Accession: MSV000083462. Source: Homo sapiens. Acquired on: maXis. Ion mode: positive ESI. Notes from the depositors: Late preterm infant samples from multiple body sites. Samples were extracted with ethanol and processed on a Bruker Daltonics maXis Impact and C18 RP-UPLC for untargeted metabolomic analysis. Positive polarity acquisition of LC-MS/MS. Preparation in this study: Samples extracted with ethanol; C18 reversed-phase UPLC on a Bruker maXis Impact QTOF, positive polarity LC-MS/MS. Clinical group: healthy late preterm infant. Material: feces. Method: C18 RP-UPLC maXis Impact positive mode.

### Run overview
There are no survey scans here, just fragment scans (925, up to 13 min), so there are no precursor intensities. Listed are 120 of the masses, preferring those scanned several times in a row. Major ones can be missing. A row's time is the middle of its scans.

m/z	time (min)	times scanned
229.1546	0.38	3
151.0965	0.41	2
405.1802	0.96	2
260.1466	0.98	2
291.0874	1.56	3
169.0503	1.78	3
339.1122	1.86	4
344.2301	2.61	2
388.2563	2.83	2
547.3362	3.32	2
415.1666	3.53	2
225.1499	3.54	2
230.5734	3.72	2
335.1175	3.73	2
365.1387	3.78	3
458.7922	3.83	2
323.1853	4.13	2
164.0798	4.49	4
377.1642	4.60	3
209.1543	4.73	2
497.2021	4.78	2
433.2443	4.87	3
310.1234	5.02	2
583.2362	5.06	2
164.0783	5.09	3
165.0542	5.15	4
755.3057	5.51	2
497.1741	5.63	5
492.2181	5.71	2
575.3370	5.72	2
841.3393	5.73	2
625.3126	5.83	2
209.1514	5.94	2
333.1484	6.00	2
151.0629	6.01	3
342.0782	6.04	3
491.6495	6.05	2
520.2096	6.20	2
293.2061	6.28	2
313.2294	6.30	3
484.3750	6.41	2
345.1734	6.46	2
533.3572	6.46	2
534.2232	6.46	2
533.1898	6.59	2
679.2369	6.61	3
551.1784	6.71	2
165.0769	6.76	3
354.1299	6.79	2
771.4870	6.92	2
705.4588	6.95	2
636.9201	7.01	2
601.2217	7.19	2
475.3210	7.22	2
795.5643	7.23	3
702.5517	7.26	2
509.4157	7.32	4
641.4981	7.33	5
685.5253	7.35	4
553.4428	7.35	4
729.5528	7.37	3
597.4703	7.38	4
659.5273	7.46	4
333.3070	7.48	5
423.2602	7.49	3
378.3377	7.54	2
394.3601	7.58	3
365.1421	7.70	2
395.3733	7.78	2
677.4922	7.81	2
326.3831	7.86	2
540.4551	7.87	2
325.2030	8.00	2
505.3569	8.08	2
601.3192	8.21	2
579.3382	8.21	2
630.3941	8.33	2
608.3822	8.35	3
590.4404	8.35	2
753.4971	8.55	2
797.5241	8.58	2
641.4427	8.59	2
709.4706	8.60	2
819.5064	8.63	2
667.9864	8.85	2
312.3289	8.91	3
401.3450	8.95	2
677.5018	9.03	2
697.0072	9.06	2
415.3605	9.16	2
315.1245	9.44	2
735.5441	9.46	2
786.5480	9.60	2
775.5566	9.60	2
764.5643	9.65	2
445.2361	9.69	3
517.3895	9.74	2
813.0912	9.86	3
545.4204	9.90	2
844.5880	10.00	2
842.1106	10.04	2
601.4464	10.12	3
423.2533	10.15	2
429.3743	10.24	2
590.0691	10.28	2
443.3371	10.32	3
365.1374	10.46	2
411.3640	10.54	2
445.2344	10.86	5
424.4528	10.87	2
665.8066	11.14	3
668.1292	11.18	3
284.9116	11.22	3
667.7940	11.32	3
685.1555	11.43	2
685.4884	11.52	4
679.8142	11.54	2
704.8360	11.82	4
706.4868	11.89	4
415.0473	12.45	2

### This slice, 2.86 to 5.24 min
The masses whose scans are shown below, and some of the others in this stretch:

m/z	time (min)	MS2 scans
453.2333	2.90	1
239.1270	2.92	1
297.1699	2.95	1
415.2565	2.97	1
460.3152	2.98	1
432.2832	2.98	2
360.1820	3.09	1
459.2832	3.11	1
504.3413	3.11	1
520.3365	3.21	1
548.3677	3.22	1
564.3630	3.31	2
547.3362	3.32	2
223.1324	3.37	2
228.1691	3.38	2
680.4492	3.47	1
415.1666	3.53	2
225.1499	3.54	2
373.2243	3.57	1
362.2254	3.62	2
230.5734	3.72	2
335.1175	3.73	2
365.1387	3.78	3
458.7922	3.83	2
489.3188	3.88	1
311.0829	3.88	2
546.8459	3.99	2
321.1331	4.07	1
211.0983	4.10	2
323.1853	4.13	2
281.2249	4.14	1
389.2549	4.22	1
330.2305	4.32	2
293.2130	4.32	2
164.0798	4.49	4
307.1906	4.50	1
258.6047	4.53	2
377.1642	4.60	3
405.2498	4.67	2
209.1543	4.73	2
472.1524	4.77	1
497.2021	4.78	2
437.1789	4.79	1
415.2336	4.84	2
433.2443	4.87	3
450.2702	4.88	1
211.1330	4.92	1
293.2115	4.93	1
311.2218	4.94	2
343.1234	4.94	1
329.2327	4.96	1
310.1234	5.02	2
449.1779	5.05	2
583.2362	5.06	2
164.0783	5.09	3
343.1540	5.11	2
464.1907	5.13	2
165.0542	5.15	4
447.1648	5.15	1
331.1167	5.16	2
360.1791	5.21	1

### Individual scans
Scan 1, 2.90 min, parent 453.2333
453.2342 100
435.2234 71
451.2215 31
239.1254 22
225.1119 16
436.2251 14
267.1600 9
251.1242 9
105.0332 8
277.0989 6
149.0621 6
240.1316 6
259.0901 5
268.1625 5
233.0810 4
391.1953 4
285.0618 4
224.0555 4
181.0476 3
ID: Ion C19H34N4NaO7+, likely [M+Na]+ of C19H34N4O7; structure open. Another ion of the same compound would help confirm this. Estimated probability 0.88.
Annotated peaks:
105.0332 C7H5O+
251.1242 C9H19N2O6+
259.0901 C8H16N2NaO6+
391.1953 C17H28N4NaO5+ (C2H6O2 lost)
435.2234 C19H32N4NaO6+ (H2O lost)
453.2342 C19H34N4NaO7+ (precursor)

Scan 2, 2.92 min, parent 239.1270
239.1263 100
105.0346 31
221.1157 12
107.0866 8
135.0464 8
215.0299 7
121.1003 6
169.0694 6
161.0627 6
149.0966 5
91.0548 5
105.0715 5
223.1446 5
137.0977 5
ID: Candidate ion formulas, none certain: C11H20NaO4+ 0.20. Losses from the precursor: H2O to 221.1157. Fragments with one fitting formula: 107.0866 C8H11+, 91.0548 C7H7+.

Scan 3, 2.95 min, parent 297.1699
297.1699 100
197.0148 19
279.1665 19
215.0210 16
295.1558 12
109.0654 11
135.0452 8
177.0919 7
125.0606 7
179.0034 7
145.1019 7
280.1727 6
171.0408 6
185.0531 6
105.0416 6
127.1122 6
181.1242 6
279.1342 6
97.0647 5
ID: Ion formula probably C16H25O5+. This spectrum alone may not be enough to confirm it.

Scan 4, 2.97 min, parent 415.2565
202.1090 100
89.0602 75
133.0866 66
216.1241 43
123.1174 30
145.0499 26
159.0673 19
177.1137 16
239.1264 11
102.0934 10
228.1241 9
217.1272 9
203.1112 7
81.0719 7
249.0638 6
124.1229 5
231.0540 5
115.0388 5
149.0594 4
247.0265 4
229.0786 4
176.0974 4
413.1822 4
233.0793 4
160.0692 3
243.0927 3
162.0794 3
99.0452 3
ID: Ion formula probably C18H39O10+. Estimated probability 0.80.
Annotated peaks:
89.0602 C4H9O2+
115.0388 C5H7O3+
123.1174 C9H15+
133.0866 C6H13O3+
145.0499 C6H9O4+
149.0594 C9H9O2+
177.1137 C8H17O4+

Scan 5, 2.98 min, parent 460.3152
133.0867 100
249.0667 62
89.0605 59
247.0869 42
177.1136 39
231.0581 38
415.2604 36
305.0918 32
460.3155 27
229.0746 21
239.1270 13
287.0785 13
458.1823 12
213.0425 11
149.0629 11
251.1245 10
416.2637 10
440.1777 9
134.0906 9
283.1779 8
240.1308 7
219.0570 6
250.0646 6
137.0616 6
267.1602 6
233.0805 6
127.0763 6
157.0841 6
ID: Ion formula probably C20H46NO10+. Estimated probability 0.70. Class: Organooxygen compounds.
Annotated peaks:
89.0605 C4H9O2+
127.0763 C7H11O2+
133.0867 C6H13O3+
137.0616 C8H9O2+
177.1136 C8H17O4+
239.1270 C13H19O4+
283.1779 C12H27O7+
460.3155 C20H46NO10+ (precursor)

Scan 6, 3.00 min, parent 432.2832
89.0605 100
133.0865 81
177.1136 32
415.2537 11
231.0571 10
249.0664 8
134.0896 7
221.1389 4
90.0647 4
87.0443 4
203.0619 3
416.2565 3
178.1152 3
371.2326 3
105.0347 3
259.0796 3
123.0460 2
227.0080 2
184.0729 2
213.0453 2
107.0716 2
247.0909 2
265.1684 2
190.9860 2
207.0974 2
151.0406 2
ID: [M+NH4]+ of C18H38O10, probably Nonaethylene glycol, OCCOCCOCCOCCOCCOCCOCCOCCOCCO. Estimated probability 0.85. Class: Organooxygen compounds.
Possible structures for C18H38O10 [M+NH4]+ (probability):
Nonaethylene glycol, OCCOCCOCCOCCOCCOCCOCCOCCOCCO 85%
something else 15%
Annotated peaks:
89.0605 C4H9O2+ (piece *CCOCCO)
133.0865 C6H13O3+ (piece *CCOCCOCCO)
177.1136 C8H17O4+ (piece *CCOCCOCCOCCO)
221.1389 C10H21O5+ (piece *CCOCCOCCOCCOCCO)
415.2537 C18H39O10+ (NH3 lost)

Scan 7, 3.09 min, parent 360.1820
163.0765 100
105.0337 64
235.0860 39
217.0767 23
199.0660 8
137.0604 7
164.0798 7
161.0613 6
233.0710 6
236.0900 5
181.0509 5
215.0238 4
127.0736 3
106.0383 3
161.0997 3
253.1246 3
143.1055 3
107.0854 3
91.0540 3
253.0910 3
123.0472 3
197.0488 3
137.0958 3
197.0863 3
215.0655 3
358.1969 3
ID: Ion formula probably C20H26NO5+. Estimated probability 0.89. Class: Benzene and substituted derivatives.
Annotated peaks:
105.0337 C7H5O+
137.0604 C8H9O2+
161.0613 C10H9O2+
163.0765 C10H11O2+
181.0509 C9H9O4+

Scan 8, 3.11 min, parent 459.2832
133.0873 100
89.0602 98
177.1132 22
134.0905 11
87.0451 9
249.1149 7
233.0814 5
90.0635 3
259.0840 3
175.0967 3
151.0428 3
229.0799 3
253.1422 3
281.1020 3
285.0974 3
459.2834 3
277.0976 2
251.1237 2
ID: [M+H]+ of C20H42O11, probably decaethylene glycol, OCCOCCOCCOCCOCCOCCOCCOCCOCCOCCO. Estimated probability 0.89. Class: Organooxygen compounds.
Possible structures for C20H42O11 [M+H]+ (probability):
decaethylene glycol, OCCOCCOCCOCCOCCOCCOCCOCCOCCOCCO 89%
something else 11%
Annotated peaks:
87.0451 C4H7O2+
89.0602 C4H9O2+ (piece *CCOCCO)
133.0873 C6H13O3+ (piece *CCOCCOCCO)
177.1132 C8H17O4+ (piece *CCOCCOCCOCCO)
233.0814 C13H13O4+
249.1149 C14H17O4+
459.2834 C20H43O11+ (precursor)

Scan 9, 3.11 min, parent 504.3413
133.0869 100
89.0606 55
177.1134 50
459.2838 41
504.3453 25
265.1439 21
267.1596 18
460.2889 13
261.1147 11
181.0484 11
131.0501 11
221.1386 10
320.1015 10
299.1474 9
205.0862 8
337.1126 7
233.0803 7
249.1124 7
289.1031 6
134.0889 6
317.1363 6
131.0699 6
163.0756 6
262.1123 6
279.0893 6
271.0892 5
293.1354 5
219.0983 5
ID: Ion formula probably C22H50NO11+. Estimated probability 0.65.
Annotated peaks:
89.0606 C4H9O2+
131.0501 C9H7O+
131.0699 C6H11O3+
133.0869 C6H13O3+
163.0756 C10H11O2+
177.1134 C8H17O4+
205.0862 C12H13O3+
221.1386 C10H21O5+
233.0803 C13H13O4+
249.1124 C14H17O4+
261.1147 C15H17O4+
265.1439 C15H21O4+
267.1596 C15H23O4+
459.2838 C20H43O11+ (C2H7N lost)
504.3453 C22H50NO11+ (precursor)

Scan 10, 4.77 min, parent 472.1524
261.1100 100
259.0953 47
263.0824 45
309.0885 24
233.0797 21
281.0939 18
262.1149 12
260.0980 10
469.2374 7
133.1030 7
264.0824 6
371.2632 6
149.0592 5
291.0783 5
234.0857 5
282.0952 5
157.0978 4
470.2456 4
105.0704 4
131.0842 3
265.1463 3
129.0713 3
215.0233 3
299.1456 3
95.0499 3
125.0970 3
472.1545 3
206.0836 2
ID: Ion formula probably C26H22N3O6+. This scan alone may not settle the call.

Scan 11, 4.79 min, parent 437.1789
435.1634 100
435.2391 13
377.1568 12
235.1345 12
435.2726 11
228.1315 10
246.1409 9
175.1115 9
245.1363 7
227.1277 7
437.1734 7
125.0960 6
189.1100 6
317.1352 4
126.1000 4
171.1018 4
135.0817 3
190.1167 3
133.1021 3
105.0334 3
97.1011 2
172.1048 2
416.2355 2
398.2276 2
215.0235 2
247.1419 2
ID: Ion C20H30NaO9+, likely [M+Na]+ of C20H30O9; structure open.

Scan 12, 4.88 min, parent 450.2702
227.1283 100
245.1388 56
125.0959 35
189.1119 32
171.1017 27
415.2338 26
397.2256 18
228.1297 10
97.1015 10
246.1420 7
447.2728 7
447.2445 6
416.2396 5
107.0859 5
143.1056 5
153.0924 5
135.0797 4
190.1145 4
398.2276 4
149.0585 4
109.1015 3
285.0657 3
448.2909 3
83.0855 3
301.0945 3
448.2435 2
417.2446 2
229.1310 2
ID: Ion formula probably C21H40NO9+.
Annotated peaks:
97.1015 C7H13+
107.0859 C8H11+
125.0959 C8H13O+
153.0924 C9H13O2+
171.1017 C9H15O3+
189.1119 C9H17O4+
227.1283 C12H19O4+
245.1388 C12H21O5+
397.2256 C21H33O7+ (2 H2O + NH3 lost)
415.2338 C21H35O8+ (H2O + NH3 lost)

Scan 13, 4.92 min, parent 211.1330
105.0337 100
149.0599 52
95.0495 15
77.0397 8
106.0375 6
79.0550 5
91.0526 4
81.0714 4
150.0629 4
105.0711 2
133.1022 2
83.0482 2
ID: Ion C12H19O3+, likely [M+H]+ of C12H18O3; structure open. Estimated probability 0.85.
Annotated peaks:
77.0397 C6H5+
79.0550 C6H7+
95.0495 C6H7O+
105.0337 C7H5O+
149.0599 C9H9O2+

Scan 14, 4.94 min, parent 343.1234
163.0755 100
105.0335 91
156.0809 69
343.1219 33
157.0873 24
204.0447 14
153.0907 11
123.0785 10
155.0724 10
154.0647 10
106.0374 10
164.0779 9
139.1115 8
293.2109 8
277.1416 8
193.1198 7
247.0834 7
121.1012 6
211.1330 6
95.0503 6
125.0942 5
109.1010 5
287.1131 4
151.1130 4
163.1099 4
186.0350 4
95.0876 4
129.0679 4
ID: Fragments with one fitting formula: 157.0873 C8H13O3+, 95.0503 C6H7O+.

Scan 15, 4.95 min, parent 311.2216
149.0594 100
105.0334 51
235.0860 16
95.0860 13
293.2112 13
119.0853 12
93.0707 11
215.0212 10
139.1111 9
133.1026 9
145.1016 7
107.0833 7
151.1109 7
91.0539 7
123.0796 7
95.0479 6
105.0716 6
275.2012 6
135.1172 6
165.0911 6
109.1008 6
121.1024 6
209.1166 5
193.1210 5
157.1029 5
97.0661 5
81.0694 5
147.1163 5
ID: Ion C18H31O4+, likely [M+H]+ of C18H30O4; structure open. Estimated probability 0.74.
Annotated peaks:
81.0694 C6H9+
91.0539 C7H7+
93.0707 C7H9+
95.0860 C7H11+
97.0661 C6H9O+
105.0334 C7H5O+
105.0716 C8H9+
109.1008 C8H13+
119.0853 C9H11+
121.1024 C9H13+
133.1026 C10H13+
135.1172 C10H15+
145.1016 C11H13+
147.1163 C11H15+
149.0594 C9H9O2+
157.1029 C12H13+
165.0911 C10H13O2+
209.1166 C12H17O3+
275.2012 C18H27O2+ (2 H2O lost)
293.2112 C18H29O3+ (H2O lost)

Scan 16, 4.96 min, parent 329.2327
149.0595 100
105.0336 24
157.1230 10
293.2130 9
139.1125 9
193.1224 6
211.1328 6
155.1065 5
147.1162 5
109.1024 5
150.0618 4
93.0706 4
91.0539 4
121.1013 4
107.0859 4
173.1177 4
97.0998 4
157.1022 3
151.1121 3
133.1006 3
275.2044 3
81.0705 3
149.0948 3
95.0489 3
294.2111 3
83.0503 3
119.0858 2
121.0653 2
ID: A weak lead: FA 18:2;O3, C18H32O5, [M+H]+. Estimated probability 0.58.
Annotated peaks:
93.0706 C7H9+
105.0336 C7H5O+
109.1024 C8H13+
139.1125 C9H15O+
147.1162 C11H15+
149.0595 C9H9O2+
155.1065 C9H15O2+
157.1230 C9H17O2+
211.1328 C12H19O3+
293.2130 C18H29O3+ (2 H2O lost)

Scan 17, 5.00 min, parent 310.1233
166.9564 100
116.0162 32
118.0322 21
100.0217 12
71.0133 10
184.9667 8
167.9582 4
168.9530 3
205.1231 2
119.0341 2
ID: Ion formula probably C12H25NO4PS+. Estimated probability 0.67.
Possible structures for C12H24NO4PS [M+H]+ (probability):
CCCCOP(=O)(OCCCC)SC=CC(=O)NC (in silico) 13%
something else 87%
Annotated peaks:
100.0217 C4H6NS+
116.0162 C4H6NOS+
118.0322 C4H8NOS+
166.9564 C3H4O4PS+

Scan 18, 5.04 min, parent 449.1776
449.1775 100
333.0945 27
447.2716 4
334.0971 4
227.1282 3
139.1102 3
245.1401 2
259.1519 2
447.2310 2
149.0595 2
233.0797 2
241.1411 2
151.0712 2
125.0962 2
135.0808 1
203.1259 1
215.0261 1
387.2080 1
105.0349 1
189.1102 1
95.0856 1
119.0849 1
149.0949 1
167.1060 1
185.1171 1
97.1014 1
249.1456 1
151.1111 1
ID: Ion formula probably C21H30NaO9+. This scan alone may not settle the call. Estimated probability 0.65.
Annotated peaks:
105.0349 C7H5O+
125.0962 C8H13O+
135.0808 C9H11O+
139.1102 C7H16NaO+
149.0595 C9H9O2+
233.0797 C11H14NaO4+
241.1411 C11H22NaO4+
245.1401 C12H21O5+
259.1519 C11H24NaO5+
333.0945 C15H18NaO7+
449.1775 C21H30NaO9+ (precursor)

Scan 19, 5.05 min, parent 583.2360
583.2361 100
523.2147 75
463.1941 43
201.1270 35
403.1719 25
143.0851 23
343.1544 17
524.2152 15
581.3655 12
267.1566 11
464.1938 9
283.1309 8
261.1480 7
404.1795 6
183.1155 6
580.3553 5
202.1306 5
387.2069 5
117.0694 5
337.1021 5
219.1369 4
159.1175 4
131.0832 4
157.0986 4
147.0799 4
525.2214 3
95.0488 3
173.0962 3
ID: Ion C26H40NaO13+, likely [M+Na]+ of C26H40O13; structure open. Estimated probability 0.72.
Annotated peaks:
95.0488 C6H7O+
117.0694 C9H9+
159.1175 C12H15+
173.0962 C12H13O+
219.1369 C12H20NaO2+
267.1566 C13H24NaO4+
283.1309 C16H20NaO3+
343.1544 C18H24NaO5+
403.1719 C20H28NaO7+
463.1941 C22H32NaO9+
523.2147 C24H36NaO11+ (C2H4O2 lost)
583.2361 C26H40NaO13+ (precursor)

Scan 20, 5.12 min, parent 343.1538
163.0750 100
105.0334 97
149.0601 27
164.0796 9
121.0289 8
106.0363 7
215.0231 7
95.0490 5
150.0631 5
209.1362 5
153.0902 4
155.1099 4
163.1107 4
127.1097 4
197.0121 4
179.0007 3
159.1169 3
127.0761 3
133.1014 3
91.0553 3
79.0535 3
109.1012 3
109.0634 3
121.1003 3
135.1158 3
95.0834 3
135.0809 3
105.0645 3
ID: [M+H]+ of C20H22O5; probably Di(propylene glycol) dibenzoate, CC(COCC(C)OC(=O)c1ccccc1)OC(=O)c1ccccc1 or a near isomer. Estimated probability 0.74. Class: Benzene and substituted derivatives.
Possible structures for C20H22O5 [M+H]+ (probability):
Di(propylene glycol) dibenzoate, CC(COCC(C)OC(=O)c1ccccc1)OC(=O)c1ccccc1 45%
2-(2-benzoyloxypropoxy)propyl benzoate, CC(COC(=O)c1ccccc1)OCC(C)OC(=O)c1ccccc1 4%
3-(3-benzoyloxypropoxy)propyl benzoate, O=C(OCCCOCCCOC(=O)c1ccccc1)c1ccccc1 4%
3-(2-benzoyloxypropoxy)propyl benzoate, CC(COCCCOC(=O)c1ccccc1)OC(=O)c1ccccc1 3%
something else 44%
Annotated peaks:
95.0490 C6H7O+
105.0334 C7H5O+
121.0289 C7H5O2+
149.0601 C9H9O2+
163.0750 C10H11O2+

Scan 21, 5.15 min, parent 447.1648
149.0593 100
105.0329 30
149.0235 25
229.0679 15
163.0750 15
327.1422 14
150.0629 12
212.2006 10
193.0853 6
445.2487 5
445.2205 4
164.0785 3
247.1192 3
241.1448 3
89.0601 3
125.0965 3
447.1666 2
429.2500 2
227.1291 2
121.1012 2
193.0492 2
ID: Ion formula probably C23H27O9+. Estimated probability 0.90. Class: Benzene and substituted derivatives.
Possible structures for C23H26O9 [M+H]+ (probability):
O=C(OCCOCCOCCOCCOC(=O)c1ccccc1C(=O)O)c1ccccc1 (in silico) 13%
O=C(OCCOCCOC(=O)c1ccccc1C(=O)OCCOCCO)c1ccccc1 (in silico) 6%
something else 81%
Annotated peaks:
105.0329 C7H5O+
149.0235 C8H5O3+
149.0593 C9H9O2+
163.0750 C10H11O2+
193.0853 C11H13O3+
447.1666 C23H27O9+ (precursor)

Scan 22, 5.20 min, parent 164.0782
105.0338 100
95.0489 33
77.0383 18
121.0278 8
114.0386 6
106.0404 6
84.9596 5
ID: Ion formula probably C10H11O2+. What was isolated is the M+1 isotope of that ion. Estimated probability 0.87.

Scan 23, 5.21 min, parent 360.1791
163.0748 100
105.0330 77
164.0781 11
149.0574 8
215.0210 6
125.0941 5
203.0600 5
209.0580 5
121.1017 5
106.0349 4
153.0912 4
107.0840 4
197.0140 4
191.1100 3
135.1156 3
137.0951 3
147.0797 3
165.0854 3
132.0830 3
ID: Tentatively Di(propylene glycol) dibenzoate, CC(COCC(C)OC(=O)c1ccccc1)OC(=O)c1ccccc1 (C20H22O5, [M+NH4]+). Estimated probability 0.61. Class: Benzene and substituted derivatives.
Possible structures for C20H22O5 [M+NH4]+ (probability):
Di(propylene glycol) dibenzoate, CC(COCC(C)OC(=O)c1ccccc1)OC(=O)c1ccccc1 61%
2-(2-benzoyloxypropoxy)propyl benzoate, CC(COC(=O)c1ccccc1)OCC(C)OC(=O)c1ccccc1 14%
2-(1-benzoyloxypropan-2-yloxy)propyl benzoate, CC(COC(=O)c1ccccc1)OC(C)COC(=O)c1ccccc1 6%
3-(3-benzoyloxypropoxy)propyl benzoate, O=C(OCCCOCCCOC(=O)c1ccccc1)c1ccccc1 4%
something else 15%
Annotated peaks:
105.0330 C7H5O+
121.1017 C9H13+
153.0912 C9H13O2+
163.0748 C10H11O2+

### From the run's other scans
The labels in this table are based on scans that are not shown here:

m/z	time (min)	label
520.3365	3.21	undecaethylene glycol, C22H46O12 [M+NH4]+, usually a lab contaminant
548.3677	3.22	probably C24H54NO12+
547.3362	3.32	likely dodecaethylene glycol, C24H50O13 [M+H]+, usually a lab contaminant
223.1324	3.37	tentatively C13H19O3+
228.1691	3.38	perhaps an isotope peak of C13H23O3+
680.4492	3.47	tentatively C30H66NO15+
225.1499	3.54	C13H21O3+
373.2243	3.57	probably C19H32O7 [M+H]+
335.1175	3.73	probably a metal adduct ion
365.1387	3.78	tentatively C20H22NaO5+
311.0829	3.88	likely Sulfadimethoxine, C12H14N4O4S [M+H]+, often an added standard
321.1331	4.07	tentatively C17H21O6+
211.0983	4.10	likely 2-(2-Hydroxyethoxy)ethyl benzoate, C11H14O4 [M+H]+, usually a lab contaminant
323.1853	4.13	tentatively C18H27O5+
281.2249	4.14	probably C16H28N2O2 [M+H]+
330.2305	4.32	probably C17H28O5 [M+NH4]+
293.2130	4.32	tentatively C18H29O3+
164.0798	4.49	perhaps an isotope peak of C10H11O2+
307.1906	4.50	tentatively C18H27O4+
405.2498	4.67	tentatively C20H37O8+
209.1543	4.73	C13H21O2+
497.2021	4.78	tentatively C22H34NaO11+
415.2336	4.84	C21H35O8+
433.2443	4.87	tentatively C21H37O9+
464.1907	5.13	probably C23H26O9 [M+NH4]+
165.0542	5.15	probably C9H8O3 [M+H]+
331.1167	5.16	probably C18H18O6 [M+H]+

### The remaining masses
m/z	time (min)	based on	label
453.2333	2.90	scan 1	probably C19H34N4O7 [M+Na]+
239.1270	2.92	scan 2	not assigned
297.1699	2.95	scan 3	tentatively C16H25O5+
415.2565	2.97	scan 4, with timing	probably [M+H]+ of the molecule that gives 432.2832 (likely Nonaethylene glycol), usually a lab contaminant
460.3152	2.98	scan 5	tentatively C20H46NO10+
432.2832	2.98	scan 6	likely Nonaethylene glycol, C18H38O10 [M+NH4]+, usually a lab contaminant
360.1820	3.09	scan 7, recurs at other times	tentatively C20H26NO5+ (perhaps background, or a peak's tail)
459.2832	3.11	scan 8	likely decaethylene glycol, C20H42O11 [M+H]+, usually a lab contaminant
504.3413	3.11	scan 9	tentatively C22H50NO11+
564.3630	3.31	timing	probably [M+NH4]+ of the molecule that gives 547.3362 (likely dodecaethylene glycol), usually a lab contaminant
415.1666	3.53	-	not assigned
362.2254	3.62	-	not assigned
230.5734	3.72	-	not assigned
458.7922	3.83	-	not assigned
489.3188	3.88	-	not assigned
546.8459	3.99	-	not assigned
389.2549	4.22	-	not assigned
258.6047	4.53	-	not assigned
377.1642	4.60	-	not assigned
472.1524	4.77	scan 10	tentatively C26H22N3O6+
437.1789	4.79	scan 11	probably C20H30O9 [M+Na]+
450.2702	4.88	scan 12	tentatively C21H40NO9+
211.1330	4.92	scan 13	probably C12H18O3 [M+H]+
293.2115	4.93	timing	probably [M+H-2H2O]+ of the molecule that gives 329.2327 (tentatively FA 18:2;O3)
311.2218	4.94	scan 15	probably C18H30O4 [M+H]+
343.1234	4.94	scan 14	not assigned
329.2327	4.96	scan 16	tentatively FA 18:2;O3, C18H32O5 [M+H]+
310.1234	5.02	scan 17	tentatively C12H25NO4PS+
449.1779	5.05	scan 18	tentatively C21H30NaO9+
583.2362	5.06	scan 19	probably C26H40O13 [M+Na]+
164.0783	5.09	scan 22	perhaps an isotope peak of C10H11O2+
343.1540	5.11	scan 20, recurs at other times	likely Di(propylene glycol) dibenzoate or an isomer, C20H22O5 [M+H]+, usually a lab contaminant (perhaps background, or a peak's tail)
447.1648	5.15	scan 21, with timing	probably [M+H]+ of the molecule that gives 464.1907 (C23H26O9)
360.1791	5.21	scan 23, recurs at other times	tentatively Di(propylene glycol) dibenzoate, C20H22O5 [M+NH4]+, usually a lab contaminant (perhaps background, or a peak's tail)

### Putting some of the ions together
- At 2.98 min, 2 masses probably come from one molecule, likely Nonaethylene glycol (C18H38O10), usually a lab contaminant: 432.2832 [M+NH4]+ and 415.2565 [M+H]+.
- At 3.32 min, 2 masses probably come from one molecule, likely dodecaethylene glycol (C24H50O13), usually a lab contaminant: 547.3362 [M+H]+ and 564.3630 [M+NH4]+.
- At 4.96 min, 2 masses probably come from one molecule, tentatively FA 18:2;O3 (C18H32O5): 329.2327 [M+H]+ and 293.2115 [M+H-2H2O]+.
- At 5.13 min, 2 masses probably come from one molecule, C23H26O9: 464.1907 [M+NH4]+ and 447.1648 [M+H]+.